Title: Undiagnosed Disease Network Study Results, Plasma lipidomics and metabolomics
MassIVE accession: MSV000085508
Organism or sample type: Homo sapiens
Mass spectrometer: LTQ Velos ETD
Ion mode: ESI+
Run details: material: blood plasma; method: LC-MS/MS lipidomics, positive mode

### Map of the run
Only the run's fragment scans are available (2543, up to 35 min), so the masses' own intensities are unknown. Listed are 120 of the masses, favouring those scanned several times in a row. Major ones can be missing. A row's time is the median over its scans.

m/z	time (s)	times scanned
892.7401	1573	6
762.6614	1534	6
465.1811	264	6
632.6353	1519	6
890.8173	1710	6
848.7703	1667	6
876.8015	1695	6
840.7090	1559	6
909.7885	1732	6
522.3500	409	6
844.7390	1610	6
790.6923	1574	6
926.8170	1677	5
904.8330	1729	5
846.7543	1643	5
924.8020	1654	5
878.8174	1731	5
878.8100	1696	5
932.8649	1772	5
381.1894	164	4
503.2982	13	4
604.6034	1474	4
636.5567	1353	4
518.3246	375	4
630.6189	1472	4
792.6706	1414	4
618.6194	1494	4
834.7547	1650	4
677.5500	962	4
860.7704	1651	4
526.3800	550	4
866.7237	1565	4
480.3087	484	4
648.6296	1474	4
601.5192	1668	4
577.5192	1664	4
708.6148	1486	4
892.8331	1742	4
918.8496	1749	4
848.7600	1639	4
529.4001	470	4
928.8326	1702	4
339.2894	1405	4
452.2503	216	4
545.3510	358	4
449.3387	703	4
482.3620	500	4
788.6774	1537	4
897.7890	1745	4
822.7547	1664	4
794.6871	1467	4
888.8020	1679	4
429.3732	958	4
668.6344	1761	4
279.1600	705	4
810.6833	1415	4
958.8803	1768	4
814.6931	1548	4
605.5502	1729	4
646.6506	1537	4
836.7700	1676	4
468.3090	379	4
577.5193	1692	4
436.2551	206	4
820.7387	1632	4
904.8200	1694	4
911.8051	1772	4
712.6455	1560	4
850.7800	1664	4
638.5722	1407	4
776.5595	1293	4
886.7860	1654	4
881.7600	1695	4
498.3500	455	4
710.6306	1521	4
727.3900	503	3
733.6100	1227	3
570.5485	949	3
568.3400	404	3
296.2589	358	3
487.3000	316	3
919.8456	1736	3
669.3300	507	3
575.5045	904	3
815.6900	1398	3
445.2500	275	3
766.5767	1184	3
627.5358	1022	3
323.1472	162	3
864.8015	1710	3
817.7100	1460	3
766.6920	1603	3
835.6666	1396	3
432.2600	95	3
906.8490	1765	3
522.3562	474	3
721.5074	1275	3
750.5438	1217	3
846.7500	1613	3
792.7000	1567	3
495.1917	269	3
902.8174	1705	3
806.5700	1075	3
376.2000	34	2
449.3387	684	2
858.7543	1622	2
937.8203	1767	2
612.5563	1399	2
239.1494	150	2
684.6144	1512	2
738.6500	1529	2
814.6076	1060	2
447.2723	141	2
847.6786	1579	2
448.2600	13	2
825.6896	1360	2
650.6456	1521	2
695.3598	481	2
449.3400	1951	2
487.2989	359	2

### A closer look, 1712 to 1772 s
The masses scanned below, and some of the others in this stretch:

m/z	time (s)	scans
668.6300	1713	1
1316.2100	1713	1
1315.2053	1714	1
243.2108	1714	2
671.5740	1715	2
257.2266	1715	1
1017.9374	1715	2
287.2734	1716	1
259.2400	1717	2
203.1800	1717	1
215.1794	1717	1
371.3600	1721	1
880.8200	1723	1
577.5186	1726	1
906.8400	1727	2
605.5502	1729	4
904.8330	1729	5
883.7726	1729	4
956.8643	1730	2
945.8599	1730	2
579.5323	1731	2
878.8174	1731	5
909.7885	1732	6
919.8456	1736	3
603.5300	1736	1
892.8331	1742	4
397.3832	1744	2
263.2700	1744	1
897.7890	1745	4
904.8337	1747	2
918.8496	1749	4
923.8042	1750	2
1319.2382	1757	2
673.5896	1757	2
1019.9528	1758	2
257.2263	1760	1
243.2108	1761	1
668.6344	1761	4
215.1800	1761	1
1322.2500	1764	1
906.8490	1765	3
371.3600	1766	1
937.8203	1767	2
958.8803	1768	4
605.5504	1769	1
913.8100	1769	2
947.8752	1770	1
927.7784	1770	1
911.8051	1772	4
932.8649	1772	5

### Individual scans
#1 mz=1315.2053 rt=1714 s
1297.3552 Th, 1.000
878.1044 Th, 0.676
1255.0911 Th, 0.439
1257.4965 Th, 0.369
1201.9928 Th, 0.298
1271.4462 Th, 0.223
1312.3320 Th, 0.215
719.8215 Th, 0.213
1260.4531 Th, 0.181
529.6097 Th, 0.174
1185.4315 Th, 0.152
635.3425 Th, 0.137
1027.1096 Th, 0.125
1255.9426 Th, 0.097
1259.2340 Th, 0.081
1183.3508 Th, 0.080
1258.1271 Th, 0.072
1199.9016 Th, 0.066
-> Ion formula C90H156NO4+; adduct and structure open. This ion alone may not settle the call.

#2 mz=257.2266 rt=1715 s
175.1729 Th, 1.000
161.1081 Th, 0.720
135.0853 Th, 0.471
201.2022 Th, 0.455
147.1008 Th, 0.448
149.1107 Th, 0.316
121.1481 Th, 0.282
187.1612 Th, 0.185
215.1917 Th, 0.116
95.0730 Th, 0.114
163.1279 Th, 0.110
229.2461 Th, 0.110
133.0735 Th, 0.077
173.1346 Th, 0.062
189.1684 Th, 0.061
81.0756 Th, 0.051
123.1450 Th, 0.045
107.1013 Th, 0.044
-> Ion formula C19H29+; adduct and structure open. This scan alone may not settle the call. Much of the strong signal is not assigned to this ion.

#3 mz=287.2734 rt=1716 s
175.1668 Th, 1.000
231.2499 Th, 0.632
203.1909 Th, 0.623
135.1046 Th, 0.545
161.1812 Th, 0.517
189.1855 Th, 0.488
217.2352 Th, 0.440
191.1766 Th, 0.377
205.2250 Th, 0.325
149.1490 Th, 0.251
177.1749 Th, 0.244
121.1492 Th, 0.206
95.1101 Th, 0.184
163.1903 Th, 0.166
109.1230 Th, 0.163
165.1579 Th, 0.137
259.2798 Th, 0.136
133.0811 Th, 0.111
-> Ion formula C21H35+; adduct and structure open. This scan alone may not settle the call. Much of the strong signal is not assigned to this ion.

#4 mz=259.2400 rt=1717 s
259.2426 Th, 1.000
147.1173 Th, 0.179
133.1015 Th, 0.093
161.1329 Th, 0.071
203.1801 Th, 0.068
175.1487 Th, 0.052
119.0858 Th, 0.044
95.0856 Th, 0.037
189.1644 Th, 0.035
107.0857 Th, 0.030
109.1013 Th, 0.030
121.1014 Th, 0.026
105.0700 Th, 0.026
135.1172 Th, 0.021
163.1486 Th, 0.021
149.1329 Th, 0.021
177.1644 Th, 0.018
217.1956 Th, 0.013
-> Small ions: 109.1013 C8H13+, 95.0856 C7H11+.

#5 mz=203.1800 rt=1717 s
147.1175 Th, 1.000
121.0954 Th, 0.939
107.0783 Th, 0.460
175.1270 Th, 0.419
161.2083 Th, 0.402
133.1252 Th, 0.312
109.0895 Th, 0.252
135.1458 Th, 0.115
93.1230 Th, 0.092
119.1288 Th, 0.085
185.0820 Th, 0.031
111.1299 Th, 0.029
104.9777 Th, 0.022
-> Best ion formula, uncertain: C15H23+. Much of the strong signal is not assigned to this ion.

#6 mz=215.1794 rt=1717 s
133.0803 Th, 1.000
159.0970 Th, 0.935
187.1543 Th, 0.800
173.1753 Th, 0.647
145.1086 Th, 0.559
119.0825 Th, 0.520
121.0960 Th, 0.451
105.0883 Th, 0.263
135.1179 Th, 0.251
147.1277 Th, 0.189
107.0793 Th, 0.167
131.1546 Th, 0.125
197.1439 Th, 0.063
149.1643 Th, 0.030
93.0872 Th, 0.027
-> Small ions: 135.1179 C10H15+.

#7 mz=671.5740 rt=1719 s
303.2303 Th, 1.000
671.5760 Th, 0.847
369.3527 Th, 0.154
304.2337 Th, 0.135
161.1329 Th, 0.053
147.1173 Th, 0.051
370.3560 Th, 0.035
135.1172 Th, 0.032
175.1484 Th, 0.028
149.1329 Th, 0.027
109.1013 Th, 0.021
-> A weak lead: CE 18:2, C45H76O2, [M+Na]+.
Annotated peaks:
  147.1173 C11H15+
  161.1329 C12H17+
  303.2303 C18H32NaO2+
  369.3527 C27H45+
  671.5760 C45H76NaO2+ (precursor)

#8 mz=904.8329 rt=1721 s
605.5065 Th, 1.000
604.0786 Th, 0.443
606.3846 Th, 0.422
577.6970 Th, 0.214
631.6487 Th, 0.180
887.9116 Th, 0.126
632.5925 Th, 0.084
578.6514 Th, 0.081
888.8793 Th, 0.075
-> Best ion formula, uncertain: C57H110NO6+.

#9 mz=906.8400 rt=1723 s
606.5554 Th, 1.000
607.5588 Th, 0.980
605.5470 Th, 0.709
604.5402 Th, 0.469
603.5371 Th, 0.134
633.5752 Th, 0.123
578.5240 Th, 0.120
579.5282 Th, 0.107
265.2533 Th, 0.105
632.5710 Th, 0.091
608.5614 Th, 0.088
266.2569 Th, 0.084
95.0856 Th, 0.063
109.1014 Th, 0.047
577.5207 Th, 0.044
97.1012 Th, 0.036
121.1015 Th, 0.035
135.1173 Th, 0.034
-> Best ion formula, uncertain: C57H110NO6+. The selected precursor is its M+2 isotope peak.

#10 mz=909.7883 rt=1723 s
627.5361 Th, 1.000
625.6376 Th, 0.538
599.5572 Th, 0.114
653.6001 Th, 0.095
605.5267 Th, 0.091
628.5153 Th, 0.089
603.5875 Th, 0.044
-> Ion C57H106NaO6+, likely [M+Na]+ of C57H106O6; structure open. Class: Glycerolipids. This scan alone may not settle the call.
Annotated peaks:
  605.5267 C40H70NaO2+

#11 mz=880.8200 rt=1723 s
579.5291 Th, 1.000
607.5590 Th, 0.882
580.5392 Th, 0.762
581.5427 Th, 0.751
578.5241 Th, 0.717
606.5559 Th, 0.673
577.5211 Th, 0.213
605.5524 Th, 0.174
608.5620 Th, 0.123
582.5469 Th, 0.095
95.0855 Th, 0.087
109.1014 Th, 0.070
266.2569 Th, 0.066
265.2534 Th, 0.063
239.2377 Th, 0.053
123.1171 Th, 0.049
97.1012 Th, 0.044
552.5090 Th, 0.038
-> Best ion formula, uncertain: C55H108NO6+. The selected precursor is its M+2 isotope peak.

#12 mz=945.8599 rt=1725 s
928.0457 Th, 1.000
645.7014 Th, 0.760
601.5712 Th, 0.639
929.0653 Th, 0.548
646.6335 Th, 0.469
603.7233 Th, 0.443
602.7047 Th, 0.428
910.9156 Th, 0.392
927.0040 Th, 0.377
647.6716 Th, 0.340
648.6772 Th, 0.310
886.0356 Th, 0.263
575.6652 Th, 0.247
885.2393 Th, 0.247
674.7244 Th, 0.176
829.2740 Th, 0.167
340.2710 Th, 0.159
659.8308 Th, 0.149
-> Best ion formula, uncertain: C59H113N2O6+. This ion alone may not settle the call.

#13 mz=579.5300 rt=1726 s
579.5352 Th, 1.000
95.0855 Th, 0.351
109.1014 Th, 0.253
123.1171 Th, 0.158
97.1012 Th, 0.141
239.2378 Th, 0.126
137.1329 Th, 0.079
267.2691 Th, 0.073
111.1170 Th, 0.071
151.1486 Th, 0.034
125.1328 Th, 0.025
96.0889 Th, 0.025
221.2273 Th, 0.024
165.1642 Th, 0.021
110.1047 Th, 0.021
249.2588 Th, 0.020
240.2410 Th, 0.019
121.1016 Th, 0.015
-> Small ions: 165.1642 C12H21+, 151.1486 C11H19+, 137.1329 C10H17+, 125.1328 C9H17+, 123.1171 C9H15+, 111.1170 C8H15+, 109.1014 C8H13+, 97.1012 C7H13+, 95.0855 C7H11+.

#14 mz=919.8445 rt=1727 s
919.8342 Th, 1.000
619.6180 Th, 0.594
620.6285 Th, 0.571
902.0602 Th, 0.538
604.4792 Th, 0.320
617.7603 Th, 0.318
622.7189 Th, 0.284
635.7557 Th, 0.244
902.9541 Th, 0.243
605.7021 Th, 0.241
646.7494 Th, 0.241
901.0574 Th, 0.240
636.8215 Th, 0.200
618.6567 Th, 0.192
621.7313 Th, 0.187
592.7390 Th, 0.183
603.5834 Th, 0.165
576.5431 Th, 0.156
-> Best ion formula, uncertain: C57H111N2O6+. This ion alone may not settle the call.

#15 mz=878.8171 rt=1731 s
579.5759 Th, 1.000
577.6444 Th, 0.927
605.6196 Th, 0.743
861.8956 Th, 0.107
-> Best ion formula, uncertain: C55H108NO6+.

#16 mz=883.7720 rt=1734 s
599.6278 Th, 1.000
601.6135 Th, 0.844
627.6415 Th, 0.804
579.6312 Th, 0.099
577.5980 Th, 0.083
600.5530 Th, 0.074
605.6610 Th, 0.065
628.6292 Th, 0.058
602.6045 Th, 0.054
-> Ion formula C55H104NaO6+; adduct and structure open. This scan alone may not settle the call.

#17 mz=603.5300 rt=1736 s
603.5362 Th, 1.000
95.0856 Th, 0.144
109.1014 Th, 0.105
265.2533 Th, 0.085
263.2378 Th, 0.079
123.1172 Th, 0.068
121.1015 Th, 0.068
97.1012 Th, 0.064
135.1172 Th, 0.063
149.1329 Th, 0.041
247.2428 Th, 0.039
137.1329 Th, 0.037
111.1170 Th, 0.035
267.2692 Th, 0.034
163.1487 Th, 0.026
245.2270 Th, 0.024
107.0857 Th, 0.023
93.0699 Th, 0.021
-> Small ions: 163.1487 C12H19+, 149.1329 C11H17+, 137.1329 C10H17+, 135.1172 C10H15+, 123.1172 C9H15+, 121.1015 C9H13+, 111.1170 C8H15+, 109.1014 C8H13+, 107.0857 C8H11+, 97.1012 C7H13+, 95.0856 C7H11+, 93.0699 C7H9+.

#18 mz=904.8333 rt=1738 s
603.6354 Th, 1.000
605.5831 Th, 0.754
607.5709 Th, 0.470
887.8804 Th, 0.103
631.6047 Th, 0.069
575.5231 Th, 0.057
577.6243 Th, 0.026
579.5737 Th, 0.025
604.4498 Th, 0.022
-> This mass peaks at the same time as that of scan 10, and together they fit one molecule, C57H106O6, as [M+Na]+ there and [M+NH4]+ here. The ion is then C57H110NO6+.

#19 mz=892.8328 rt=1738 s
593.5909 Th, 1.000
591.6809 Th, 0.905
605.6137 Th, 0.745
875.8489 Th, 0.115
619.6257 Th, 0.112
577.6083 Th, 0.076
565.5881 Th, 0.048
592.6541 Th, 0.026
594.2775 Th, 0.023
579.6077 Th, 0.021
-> Best ion formula, uncertain: C56H110NO6+. This scan alone may not settle the call.
Annotated peaks:
  591.6809 C42H87+

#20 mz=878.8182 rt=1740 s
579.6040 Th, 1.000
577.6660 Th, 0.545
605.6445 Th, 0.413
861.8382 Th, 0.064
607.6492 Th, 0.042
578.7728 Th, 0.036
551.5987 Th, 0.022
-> Best ion formula, uncertain: C55H108NO6+.

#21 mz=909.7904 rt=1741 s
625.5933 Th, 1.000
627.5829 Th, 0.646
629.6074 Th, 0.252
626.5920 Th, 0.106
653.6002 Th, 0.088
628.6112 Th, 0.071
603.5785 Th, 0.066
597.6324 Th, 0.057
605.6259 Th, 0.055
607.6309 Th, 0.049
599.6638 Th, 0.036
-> Ion C57H106NaO6+, likely [M+Na]+ of C57H106O6; structure open. Class: Glycerolipids. This scan alone may not settle the call.
Annotated peaks:
  605.6259 C41H81O2+
  629.6074 C39H81O5+

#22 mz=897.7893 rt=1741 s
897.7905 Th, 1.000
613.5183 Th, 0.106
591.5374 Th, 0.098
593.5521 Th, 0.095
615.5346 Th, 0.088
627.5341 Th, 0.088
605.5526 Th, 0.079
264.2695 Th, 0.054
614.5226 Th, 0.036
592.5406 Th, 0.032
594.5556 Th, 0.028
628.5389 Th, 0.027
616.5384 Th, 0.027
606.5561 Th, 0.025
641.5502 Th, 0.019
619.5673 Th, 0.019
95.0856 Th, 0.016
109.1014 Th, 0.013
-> Ion C56H106NaO6+, likely [M+Na]+ of C56H106O6; structure open. Class: Glycerolipids.
Annotated peaks:
  95.0856 C7H11+
  109.1014 C8H13+
  591.5374 C38H71O4+
  593.5521 C38H73O4+
  605.5526 C39H73O4+
  613.5183 C38H70NaO4+
  627.5341 C39H72NaO4+
  641.5502 C40H74NaO4+
  897.7905 C56H106NaO6+ (precursor)

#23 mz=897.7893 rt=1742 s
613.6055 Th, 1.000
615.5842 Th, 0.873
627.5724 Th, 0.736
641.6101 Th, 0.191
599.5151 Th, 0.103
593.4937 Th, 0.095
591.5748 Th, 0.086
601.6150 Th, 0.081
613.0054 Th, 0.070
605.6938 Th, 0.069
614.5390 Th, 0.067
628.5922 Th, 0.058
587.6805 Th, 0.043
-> Best ion formula, uncertain: C56H106NaO6+. This scan alone may not settle the call.

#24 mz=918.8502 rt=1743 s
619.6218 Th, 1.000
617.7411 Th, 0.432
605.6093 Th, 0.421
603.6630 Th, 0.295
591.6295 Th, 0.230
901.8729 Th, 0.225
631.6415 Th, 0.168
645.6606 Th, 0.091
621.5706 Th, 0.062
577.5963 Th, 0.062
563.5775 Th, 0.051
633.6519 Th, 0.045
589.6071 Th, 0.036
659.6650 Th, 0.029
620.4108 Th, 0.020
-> Best ion formula, uncertain: C58H112NO6+.

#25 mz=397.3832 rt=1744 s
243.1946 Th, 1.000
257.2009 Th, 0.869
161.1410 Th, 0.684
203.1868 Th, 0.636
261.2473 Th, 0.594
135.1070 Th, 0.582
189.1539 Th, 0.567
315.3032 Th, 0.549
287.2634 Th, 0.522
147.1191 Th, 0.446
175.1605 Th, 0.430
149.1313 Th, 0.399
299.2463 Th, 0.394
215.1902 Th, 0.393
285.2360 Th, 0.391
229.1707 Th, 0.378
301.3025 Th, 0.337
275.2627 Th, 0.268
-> Best ion formula, uncertain: C29H49+. This scan alone may not settle the call. Much of the strong signal is not assigned to this ion.

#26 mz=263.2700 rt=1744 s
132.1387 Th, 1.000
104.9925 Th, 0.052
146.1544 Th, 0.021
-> Best ion formula, uncertain: C14H35N2O2+.
Annotated peaks:
  132.1387 C7H18NO+ (loss of C7H17NO)

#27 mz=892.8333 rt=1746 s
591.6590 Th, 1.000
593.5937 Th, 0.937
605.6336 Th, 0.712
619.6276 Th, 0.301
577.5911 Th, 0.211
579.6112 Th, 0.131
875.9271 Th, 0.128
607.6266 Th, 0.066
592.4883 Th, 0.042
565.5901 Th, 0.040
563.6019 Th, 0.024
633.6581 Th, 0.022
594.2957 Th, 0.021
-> Elutes with scan 22, and the two masses fit one molecule, C56H106O6, as [M+Na]+ there and [M+NH4]+ here. So this ion is probably C56H110NO6+.

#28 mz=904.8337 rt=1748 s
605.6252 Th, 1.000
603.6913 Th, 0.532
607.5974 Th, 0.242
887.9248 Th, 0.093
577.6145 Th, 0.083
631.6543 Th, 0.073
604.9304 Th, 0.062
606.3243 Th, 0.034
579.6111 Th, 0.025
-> Best ion formula, uncertain: C57H110NO6+.
Annotated peaks:
  605.6252 C41H81O2+

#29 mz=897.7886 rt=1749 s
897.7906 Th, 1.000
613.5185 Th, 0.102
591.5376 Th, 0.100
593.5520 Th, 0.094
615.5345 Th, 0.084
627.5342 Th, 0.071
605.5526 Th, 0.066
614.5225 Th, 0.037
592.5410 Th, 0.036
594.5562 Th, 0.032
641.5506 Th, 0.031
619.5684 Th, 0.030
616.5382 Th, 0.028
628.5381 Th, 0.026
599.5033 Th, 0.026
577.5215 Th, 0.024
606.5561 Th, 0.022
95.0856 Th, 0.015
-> Ion C56H106NaO6+, likely [M+Na]+ of C56H106O6; structure open. Class: Glycerolipids.
Annotated peaks:
  95.0856 C7H11+
  577.5215 C37H69O4+
  591.5376 C38H71O4+
  599.5033 C37H68NaO4+
  605.5526 C39H73O4+
  613.5185 C38H70NaO4+
  619.5684 C40H75O4+
  627.5342 C39H72NaO4+
  641.5506 C40H74NaO4+
  897.7906 C56H106NaO6+ (precursor)

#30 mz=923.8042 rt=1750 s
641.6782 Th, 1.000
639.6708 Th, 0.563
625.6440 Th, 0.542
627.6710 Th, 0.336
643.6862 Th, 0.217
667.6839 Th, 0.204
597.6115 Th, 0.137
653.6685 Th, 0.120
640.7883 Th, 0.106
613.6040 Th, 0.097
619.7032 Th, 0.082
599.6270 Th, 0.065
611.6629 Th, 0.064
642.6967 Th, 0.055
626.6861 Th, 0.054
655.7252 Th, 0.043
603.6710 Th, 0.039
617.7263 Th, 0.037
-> Best ion formula, uncertain: C60H107O6+. This scan alone may not settle the call.

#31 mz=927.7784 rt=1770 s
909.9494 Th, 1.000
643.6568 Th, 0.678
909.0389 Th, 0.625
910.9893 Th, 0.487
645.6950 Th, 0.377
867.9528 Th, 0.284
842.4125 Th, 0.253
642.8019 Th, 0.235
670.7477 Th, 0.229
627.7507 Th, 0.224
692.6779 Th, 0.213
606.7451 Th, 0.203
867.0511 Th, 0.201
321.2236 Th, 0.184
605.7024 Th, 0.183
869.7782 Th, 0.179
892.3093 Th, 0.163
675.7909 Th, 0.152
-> Best ion formula, uncertain: C57H108KO6+. This ion alone may not settle the call.

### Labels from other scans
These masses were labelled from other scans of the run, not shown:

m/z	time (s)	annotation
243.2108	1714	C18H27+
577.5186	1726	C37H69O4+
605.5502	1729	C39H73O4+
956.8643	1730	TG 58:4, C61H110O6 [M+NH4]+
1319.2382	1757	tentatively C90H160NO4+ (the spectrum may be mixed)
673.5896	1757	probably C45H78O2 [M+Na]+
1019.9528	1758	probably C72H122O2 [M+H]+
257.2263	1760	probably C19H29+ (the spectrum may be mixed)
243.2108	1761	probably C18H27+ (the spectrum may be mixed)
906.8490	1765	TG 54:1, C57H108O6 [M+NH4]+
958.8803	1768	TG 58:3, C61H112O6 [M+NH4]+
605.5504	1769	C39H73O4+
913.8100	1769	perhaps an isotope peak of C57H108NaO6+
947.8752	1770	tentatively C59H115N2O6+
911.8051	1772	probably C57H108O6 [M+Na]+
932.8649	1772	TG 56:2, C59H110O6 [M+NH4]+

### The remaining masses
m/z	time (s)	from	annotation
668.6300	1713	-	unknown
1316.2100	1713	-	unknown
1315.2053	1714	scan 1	probably C90H156NO4+
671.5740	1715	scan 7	tentatively CE 18:2, C45H76O2 [M+Na]+
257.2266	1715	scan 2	probably C19H29+ (the spectrum may be mixed)
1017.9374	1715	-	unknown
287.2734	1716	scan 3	probably C21H35+ (the spectrum may be mixed)
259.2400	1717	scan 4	unknown
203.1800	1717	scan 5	tentatively C15H23+ (the spectrum may be mixed)
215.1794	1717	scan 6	unknown
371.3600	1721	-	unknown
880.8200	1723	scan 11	perhaps an isotope peak of C55H108NO6+
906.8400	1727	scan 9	perhaps an isotope peak of C57H110NO6+
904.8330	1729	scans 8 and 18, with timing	probably [M+NH4]+ of the molecule that gives 909.7885 (C57H106O6)
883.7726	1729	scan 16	probably C55H104NaO6+
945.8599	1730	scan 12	tentatively C59H113N2O6+
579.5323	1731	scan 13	unknown
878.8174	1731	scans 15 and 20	tentatively C55H108NO6+
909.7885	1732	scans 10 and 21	probably C57H106O6 [M+Na]+
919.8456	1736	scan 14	tentatively C57H111N2O6+
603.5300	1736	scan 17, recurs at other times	unknown (perhaps background, or a peak's tail)
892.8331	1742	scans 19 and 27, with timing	probably [M+NH4]+ of the molecule that gives 897.7890 (C56H106O6)
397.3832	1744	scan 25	tentatively C29H49+ (the spectrum may be mixed)
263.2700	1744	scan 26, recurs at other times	tentatively C14H35N2O2+ (perhaps background, or a peak's tail)
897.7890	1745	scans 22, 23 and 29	probably C56H106O6 [M+Na]+
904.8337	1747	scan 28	tentatively C57H110NO6+
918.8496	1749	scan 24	tentatively C58H112NO6+
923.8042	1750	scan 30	tentatively C60H107O6+
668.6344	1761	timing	probably [M+NH4]+ of the molecule that gives 673.5896 (C45H78O2)
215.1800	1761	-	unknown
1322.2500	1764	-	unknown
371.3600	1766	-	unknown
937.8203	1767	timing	probably [M+Na]+ of the molecule that gives 932.8649 (TG 56:2)
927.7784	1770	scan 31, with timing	probably [M+K]+ of the molecule that gives 911.8051 (C57H108O6)

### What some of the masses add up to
- At 1732 s, 2 masses probably come from one molecule, C57H106O6: 909.7885 [M+Na]+ and 904.8330 [M+NH4]+.
- At 1745 s, 2 masses probably come from one molecule, C56H106O6: 897.7890 [M+Na]+ and 892.8331 [M+NH4]+.
- At 1757 s, 2 masses probably come from one molecule, C45H78O2: 673.5896 [M+Na]+ and 668.6344 [M+NH4]+.
- At 1772 s, 2 masses probably come from one molecule, C57H108O6: 911.8051 [M+Na]+ and 927.7784 [M+K]+.
- At 1772 s, 2 masses probably come from one molecule, TG 56:2 (C59H110O6): 932.8649 [M+NH4]+ and 937.8203 [M+Na]+.